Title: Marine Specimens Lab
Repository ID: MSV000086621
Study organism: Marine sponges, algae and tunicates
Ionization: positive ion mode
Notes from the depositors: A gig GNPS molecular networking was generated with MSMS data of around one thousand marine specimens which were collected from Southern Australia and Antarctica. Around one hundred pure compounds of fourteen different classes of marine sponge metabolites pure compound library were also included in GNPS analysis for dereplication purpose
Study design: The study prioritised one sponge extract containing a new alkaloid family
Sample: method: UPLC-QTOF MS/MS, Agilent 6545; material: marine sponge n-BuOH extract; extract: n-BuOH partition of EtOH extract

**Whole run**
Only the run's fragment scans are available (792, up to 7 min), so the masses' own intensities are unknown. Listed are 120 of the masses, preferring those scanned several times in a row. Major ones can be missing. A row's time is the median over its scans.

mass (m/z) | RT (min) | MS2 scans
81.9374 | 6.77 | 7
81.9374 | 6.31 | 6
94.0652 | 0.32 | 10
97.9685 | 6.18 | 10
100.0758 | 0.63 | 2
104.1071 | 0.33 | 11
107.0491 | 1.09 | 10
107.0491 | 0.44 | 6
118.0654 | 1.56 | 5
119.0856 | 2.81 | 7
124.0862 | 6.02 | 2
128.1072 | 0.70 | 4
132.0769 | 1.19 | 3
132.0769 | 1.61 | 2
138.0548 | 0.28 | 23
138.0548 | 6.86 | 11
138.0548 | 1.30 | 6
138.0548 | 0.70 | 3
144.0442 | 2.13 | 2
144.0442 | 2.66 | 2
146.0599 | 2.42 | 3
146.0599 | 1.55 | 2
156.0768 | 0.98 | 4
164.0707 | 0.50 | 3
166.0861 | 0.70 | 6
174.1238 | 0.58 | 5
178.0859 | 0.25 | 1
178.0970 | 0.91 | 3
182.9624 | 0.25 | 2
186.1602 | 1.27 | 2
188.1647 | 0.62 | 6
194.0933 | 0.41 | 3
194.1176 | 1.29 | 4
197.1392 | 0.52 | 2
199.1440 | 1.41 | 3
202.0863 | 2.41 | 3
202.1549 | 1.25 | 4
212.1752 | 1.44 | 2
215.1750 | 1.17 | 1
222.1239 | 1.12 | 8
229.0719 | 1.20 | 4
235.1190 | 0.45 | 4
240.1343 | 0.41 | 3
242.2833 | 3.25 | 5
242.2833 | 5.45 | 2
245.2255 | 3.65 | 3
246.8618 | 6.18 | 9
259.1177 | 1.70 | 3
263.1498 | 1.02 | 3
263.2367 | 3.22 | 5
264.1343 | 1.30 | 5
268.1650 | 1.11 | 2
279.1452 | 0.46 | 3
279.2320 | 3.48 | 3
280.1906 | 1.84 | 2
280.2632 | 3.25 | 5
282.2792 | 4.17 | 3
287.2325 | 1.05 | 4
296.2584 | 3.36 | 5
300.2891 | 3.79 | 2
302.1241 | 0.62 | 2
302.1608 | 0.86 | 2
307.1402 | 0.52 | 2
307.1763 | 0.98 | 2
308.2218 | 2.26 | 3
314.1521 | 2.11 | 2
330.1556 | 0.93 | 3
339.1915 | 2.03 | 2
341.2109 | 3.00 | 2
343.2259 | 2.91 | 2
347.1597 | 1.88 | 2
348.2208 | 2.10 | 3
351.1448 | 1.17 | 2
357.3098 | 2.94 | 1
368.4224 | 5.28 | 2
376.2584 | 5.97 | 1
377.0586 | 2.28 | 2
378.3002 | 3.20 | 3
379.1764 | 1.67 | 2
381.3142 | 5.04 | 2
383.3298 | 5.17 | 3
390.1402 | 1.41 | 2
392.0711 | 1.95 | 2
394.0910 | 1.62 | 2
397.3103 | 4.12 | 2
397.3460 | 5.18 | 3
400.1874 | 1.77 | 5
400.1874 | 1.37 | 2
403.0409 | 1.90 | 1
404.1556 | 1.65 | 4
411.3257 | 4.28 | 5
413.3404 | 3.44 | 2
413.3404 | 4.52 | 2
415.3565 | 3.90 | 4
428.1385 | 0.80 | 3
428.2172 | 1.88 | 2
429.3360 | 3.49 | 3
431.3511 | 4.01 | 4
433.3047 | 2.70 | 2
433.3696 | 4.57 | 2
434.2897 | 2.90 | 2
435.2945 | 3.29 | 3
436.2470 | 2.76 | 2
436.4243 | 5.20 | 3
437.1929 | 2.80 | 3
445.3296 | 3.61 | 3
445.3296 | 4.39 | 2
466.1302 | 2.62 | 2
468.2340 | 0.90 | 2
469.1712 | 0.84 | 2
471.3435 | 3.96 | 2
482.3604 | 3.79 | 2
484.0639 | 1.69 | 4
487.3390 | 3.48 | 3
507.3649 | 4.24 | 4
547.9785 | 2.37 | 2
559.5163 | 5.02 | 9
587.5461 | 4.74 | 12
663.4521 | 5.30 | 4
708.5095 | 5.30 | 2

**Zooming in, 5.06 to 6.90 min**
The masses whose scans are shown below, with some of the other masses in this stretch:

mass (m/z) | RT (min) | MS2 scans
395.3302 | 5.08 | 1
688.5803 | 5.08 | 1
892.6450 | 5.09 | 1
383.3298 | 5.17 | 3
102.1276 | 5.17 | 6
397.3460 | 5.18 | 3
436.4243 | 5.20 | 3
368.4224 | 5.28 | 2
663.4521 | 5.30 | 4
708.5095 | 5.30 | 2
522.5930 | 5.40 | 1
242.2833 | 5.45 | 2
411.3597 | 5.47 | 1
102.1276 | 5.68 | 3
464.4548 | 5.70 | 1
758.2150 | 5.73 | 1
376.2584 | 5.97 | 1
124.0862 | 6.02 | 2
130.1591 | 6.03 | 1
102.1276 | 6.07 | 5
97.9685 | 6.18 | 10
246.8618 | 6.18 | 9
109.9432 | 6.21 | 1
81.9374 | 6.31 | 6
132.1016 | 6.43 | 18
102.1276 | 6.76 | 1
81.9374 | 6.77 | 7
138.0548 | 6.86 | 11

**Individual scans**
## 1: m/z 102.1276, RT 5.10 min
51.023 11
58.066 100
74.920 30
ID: C6H16N+; most likely C6H15N as [M+H]+. No structure assigned. Class: Organonitrogen compounds.
Peak assignments:
- m/z 58.066 C3H8N+
Ranked candidates for C6H15N [M+H]+:
- Triethylamine, CCN(CC)CC 0.37
- Dipropylamine, CCCNCCC 0.11
- 1,3-Dimethylbutylamine, CC(C)CC(C)N 0.09
- N,N-dimethylbutylamine, CCCCN(C)C 0.08
- none of these 0.35

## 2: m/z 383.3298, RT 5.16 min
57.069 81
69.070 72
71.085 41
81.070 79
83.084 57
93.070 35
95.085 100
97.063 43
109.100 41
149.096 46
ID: [M+H]+ of C27H42O; a weak lead is Cholest-4,6-Dien-3-One, CC(C)CCCC(C)C1CCC2C3C=CC4=CC(=O)CCC4(C)C3CCC12C or something close to it.
Peak assignments:
- m/z 149.096 C10H13O+
- m/z 109.100 C8H13+
- m/z 95.085 C7H11+
- m/z 93.070 C7H9+
- m/z 81.070 C6H9+
- m/z 71.085 C5H11+
- m/z 69.070 C5H9+
- m/z 57.069 C4H9+
Ranked candidates for C27H42O [M+H]+:
- Cholest-4,6-Dien-3-One, CC(C)CCCC(C)C1CCC2C3C=CC4=CC(=O)CCC4(C)C3CCC12C 0.46
- CC(C)CCCC(C)C1CCC2C3=CC(=O)C45CC4CCC5(C)C3CCC21C 0.06
- C=C1CCC(=O)CC1=CC=C1CCCC2(C)C1CCC2C(C)CCCC(C)C 0.04
- none of these 0.44

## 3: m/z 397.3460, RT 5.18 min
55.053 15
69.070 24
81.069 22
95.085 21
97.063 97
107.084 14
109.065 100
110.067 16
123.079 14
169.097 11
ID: C28H45O+; most likely C28H44O as [M+H]+. No structure assigned. Class: Steroids and steroid derivatives. A better scan would help confirm this.
Peak assignments:
- m/z 123.079 C8H11O+
- m/z 109.065 C7H9O+
- m/z 95.085 C7H11+
- m/z 81.069 C6H9+
- m/z 69.070 C5H9+
- m/z 55.053 C4H7+
Ranked candidates for C28H44O [M+H]+:
- CC(C)C(C)C=CC(C)C1CCC2C3CCC4=CC(=O)CCC4(C)C3CCC12C 0.28
- CCC(C=CCC1CCC2C3CCC4=CC(=O)CCC4(C)C3CCC12C)C(C)C 0.06
- CC(C)CC=CC(C)C1CCC2(C)C3CCC4=CC(=O)CCC4(C)C3CCC12C 0.05
- C=C1CCC(=O)CC1=CCC1CCCC2(C)C(C(C)C=CC(C)C(C)C)CCC12 (in silico) 0.04
- none of these 0.57

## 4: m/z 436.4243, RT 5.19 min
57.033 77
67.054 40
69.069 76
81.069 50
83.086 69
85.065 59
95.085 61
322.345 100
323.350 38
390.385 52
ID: Mass differences fit C2H6O to 390.385. Small ions: 83.086 C6H11+, 69.069 C5H9+, 67.054 C5H7+, 57.033 C3H5O+. Formula candidates: C27H54N3O+ 0.22. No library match.

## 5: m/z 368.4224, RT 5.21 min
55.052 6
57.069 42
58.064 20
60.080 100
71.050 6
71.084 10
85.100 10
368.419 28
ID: [M]+ of C25H54N; probably docosyl(trimethyl)azanium, CCCCCCCCCCCCCCCCCCCCCC[N+](C)(C)C or a near isomer. Class: Organonitrogen compounds.
Peak assignments:
- m/z 85.100 C6H13+
- m/z 60.080 C3H10N+
- m/z 58.064 C3H8N+
- m/z 57.069 C4H9+

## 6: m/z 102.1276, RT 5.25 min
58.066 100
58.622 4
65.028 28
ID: C6H16N+; most likely C6H15N as [M+H]+. No structure assigned. Class: Organonitrogen compounds. A better scan would help confirm this.
Peak assignments:
- m/z 58.066 C3H8N+
Ranked candidates for C6H15N [M+H]+:
- Triethylamine, CCN(CC)CC 0.34
- 1,3-Dimethylbutylamine, CC(C)CC(C)N 0.09
- Dipropylamine, CCCNCCC 0.07
- none of these 0.50

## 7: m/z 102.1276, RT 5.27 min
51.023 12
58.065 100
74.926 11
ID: C6H16N+; most likely C6H15N as [M+H]+. No structure assigned. Class: Organonitrogen compounds.
Peak assignments:
- m/z 58.065 C3H8N+
Ranked candidates for C6H15N [M+H]+:
- Triethylamine, CCN(CC)CC 0.37
- 1,3-Dimethylbutylamine, CC(C)CC(C)N 0.10
- Dipropylamine, CCCNCCC 0.08
- none of these 0.45

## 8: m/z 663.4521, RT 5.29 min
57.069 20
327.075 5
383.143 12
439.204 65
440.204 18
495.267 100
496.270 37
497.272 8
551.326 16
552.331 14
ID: Tentative: Tris(2,4-di-tert-butylphenyl)phosphate (C42H63O4P, [M+H]+), c1(C(C)(C)C)ccc(OP(=O)(Oc2ccc(C(C)(C)C)cc2C(C)(C)C)Oc2ccc(C(C)(C)C)cc2C(C)(C)C)c(C(C)(C)C)c1, or a close isomer. (Organic phosphoric acids and derivatives).
Peak assignments:
- m/z 551.326 C34H48O4P+
- m/z 495.267 C30H40O4P+
- m/z 439.204 C26H32O4P+
- m/z 383.143 C22H24O4P+
- m/z 327.075 C18H16O4P+

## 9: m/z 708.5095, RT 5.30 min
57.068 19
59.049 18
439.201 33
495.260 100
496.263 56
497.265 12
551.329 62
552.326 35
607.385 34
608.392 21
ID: Small ions: 59.049 C3H7O+, 57.068 C4H9+. No confident formula. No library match.

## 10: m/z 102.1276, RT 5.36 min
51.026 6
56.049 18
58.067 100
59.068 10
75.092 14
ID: The ion is C6H16N+. A better scan would help confirm this. Much of the strong signal is not assigned to this ion.

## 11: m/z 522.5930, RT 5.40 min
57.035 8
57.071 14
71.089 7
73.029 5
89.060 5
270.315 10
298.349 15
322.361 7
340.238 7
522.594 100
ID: Ion formula probably C36H76N+.

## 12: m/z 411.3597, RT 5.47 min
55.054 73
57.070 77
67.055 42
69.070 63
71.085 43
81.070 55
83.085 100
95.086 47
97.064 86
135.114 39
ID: Small ions: 95.086 C7H11+, 83.085 C6H11+, 81.070 C6H9+, 71.085 C5H11+, 69.070 C5H9+, 67.055 C5H7+, 57.070 C4H9+, 55.054 C4H7+. Formula candidates: C24H47N2O3+ 0.11. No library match.

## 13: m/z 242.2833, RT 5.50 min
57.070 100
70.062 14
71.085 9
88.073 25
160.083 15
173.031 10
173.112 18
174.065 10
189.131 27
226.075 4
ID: The ion is C16H36N+. Much of the strong signal is not assigned to this ion.

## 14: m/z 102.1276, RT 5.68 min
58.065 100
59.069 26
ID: C6H16N+; most likely C6H15N as [M+H]+. No structure assigned. Class: Organonitrogen compounds. A better scan would help confirm this.
Peak assignments:
- m/z 58.065 C3H8N+
Ranked candidates for C6H15N [M+H]+:
- Triethylamine, CCN(CC)CC 0.31
- Dipropylamine, CCCNCCC 0.06
- hexylamine, CCCCCCN 0.05
- none of these 0.58

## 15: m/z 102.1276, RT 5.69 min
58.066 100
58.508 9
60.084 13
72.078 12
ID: C6H16N+; most likely C6H15N as [M+H]+. No structure assigned. Class: Organonitrogen compounds.
Peak assignments:
- m/z 58.066 C3H8N+
Ranked candidates for C6H15N [M+H]+:
- hexylamine, CCCCCCN 0.39
- 4-methylpentan-1-amine, CC(C)CCCN 0.10
- methanidyl(3-methylbutyl)azanium, [CH2-][NH2+]CCC(C)C 0.10
- none of these 0.41

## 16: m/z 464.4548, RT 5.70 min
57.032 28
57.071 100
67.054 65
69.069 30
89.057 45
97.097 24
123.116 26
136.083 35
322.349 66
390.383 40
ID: Small ions: 69.069 C5H9+, 67.054 C5H7+, 57.071 C4H9+, 57.032 C3H5O+. No confident formula. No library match.

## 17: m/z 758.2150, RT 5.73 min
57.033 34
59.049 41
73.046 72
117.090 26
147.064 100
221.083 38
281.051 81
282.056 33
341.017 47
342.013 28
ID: Small ions: 59.049 C3H7O+, 57.033 C3H5O+. No confident formula. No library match.

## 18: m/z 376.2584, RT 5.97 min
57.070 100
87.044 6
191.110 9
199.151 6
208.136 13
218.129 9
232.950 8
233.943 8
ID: Small ions: 87.044 C4H7O2+, 57.070 C4H9+. No confident formula. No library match.

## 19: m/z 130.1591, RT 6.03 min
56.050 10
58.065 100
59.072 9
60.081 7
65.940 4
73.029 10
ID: The ion is C8H20N+. Class: Organonitrogen compounds.
Peak assignments:
- m/z 60.081 C3H10N+
- m/z 58.065 C3H8N+

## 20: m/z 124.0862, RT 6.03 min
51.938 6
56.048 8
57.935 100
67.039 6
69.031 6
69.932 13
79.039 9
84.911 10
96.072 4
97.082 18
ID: Small ions: 56.048 C3H6N+. No confident formula. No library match.

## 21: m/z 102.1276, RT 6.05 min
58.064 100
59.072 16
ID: C6H16N+; most likely C6H15N as [M+H]+. No structure assigned. Class: Organonitrogen compounds. A better scan would help confirm this.
Peak assignments:
- m/z 58.064 C3H8N+
Ranked candidates for C6H15N [M+H]+:
- Triethylamine, CCN(CC)CC 0.33
- Dipropylamine, CCCNCCC 0.08
- 1,3-Dimethylbutylamine, CC(C)CC(C)N 0.08
- none of these 0.51

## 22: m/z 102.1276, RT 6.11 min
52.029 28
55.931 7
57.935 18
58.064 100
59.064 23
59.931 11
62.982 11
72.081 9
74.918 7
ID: C6H16N+; most likely C6H15N as [M+H]+. No structure assigned.
Peak assignments:
- m/z 72.081 C4H10N+
- m/z 58.064 C3H8N+
Ranked candidates for C6H15N [M+H]+:
- Triethylamine, CCN(CC)CC 0.44
- N,N-dimethylbutylamine, CCCCN(C)C 0.09
- hexylamine, CCCCCCN 0.05
- none of these 0.42

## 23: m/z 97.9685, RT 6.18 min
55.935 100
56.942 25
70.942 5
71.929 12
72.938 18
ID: Likely inorganic or metal-containing ion.

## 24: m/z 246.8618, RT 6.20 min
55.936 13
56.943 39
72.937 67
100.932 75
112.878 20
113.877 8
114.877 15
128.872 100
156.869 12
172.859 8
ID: Likely inorganic or metal-containing ion.

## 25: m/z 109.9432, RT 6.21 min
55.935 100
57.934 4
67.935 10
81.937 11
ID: Likely inorganic or metal-containing ion.

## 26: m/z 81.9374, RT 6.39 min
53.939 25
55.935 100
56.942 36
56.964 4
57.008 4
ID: Likely inorganic or metal-containing ion.

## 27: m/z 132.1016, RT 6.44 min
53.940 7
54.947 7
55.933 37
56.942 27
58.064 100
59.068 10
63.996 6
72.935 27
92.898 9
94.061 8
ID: C6H14NO2+; most likely C6H13NO2 as [M+H]+. No structure assigned. Class: Carboxylic acids and derivatives.
Peak assignments:
- m/z 58.064 C3H8N+

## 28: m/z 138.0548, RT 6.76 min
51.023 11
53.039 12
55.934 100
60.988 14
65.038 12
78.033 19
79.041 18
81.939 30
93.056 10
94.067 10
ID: The ion is C7H8NO2+. Much of the strong signal is not assigned to this ion.

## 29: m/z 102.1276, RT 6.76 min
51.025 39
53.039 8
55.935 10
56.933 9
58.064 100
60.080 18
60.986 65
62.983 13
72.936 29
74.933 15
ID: C6H16N+; most likely C6H15N as [M+H]+. No structure assigned. Much of the strong signal is not assigned to this ion.

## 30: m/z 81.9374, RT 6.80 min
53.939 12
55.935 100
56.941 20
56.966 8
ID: Likely inorganic or metal-containing ion.

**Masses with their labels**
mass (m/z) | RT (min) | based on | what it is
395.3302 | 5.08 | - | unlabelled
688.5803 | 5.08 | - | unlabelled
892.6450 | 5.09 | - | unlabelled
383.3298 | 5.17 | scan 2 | tentatively Cholest-4,6-Dien-3-One or an isomer, C27H42O [M+H]+
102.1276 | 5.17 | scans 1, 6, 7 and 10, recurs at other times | probably C6H15N [M+H]+ (perhaps background, or a peak's tail)
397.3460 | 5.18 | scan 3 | probably C28H44O [M+H]+
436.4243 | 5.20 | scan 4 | unlabelled
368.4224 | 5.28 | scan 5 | likely docosyl(trimethyl)azanium or an isomer, C25H54N [M]+, usually a lab contaminant
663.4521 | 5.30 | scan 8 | tentatively Tris(2,4-di-tert-butylphenyl)phosphate or an isomer, C42H63O4P [M+H]+, usually a lab contaminant
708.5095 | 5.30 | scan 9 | unlabelled
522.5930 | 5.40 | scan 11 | tentatively C36H76N+
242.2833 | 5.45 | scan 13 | probably C16H36N+ (the spectrum may be mixed)
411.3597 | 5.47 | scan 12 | unlabelled
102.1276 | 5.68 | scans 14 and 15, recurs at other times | probably C6H15N [M+H]+ (perhaps background, or a peak's tail)
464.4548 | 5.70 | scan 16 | unlabelled
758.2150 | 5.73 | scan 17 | unlabelled
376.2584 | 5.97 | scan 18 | unlabelled
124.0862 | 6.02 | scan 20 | unlabelled
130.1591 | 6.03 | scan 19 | C8H20N+
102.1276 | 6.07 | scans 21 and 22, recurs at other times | probably C6H15N [M+H]+ (perhaps background, or a peak's tail)
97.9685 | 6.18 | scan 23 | probably an inorganic or metal-containing ion
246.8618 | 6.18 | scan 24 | probably an inorganic or metal-containing ion
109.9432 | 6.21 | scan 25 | probably an inorganic or metal-containing ion
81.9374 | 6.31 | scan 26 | probably an inorganic or metal-containing ion
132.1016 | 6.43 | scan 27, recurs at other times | probably C6H13NO2 [M+H]+ (perhaps background, or a peak's tail)
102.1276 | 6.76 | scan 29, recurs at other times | probably C6H15N [M+H]+ (the spectrum may be mixed) (perhaps background, or a peak's tail)
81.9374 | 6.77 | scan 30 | probably an inorganic or metal-containing ion
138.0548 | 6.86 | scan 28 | probably C7H8NO2+ (the spectrum may be mixed)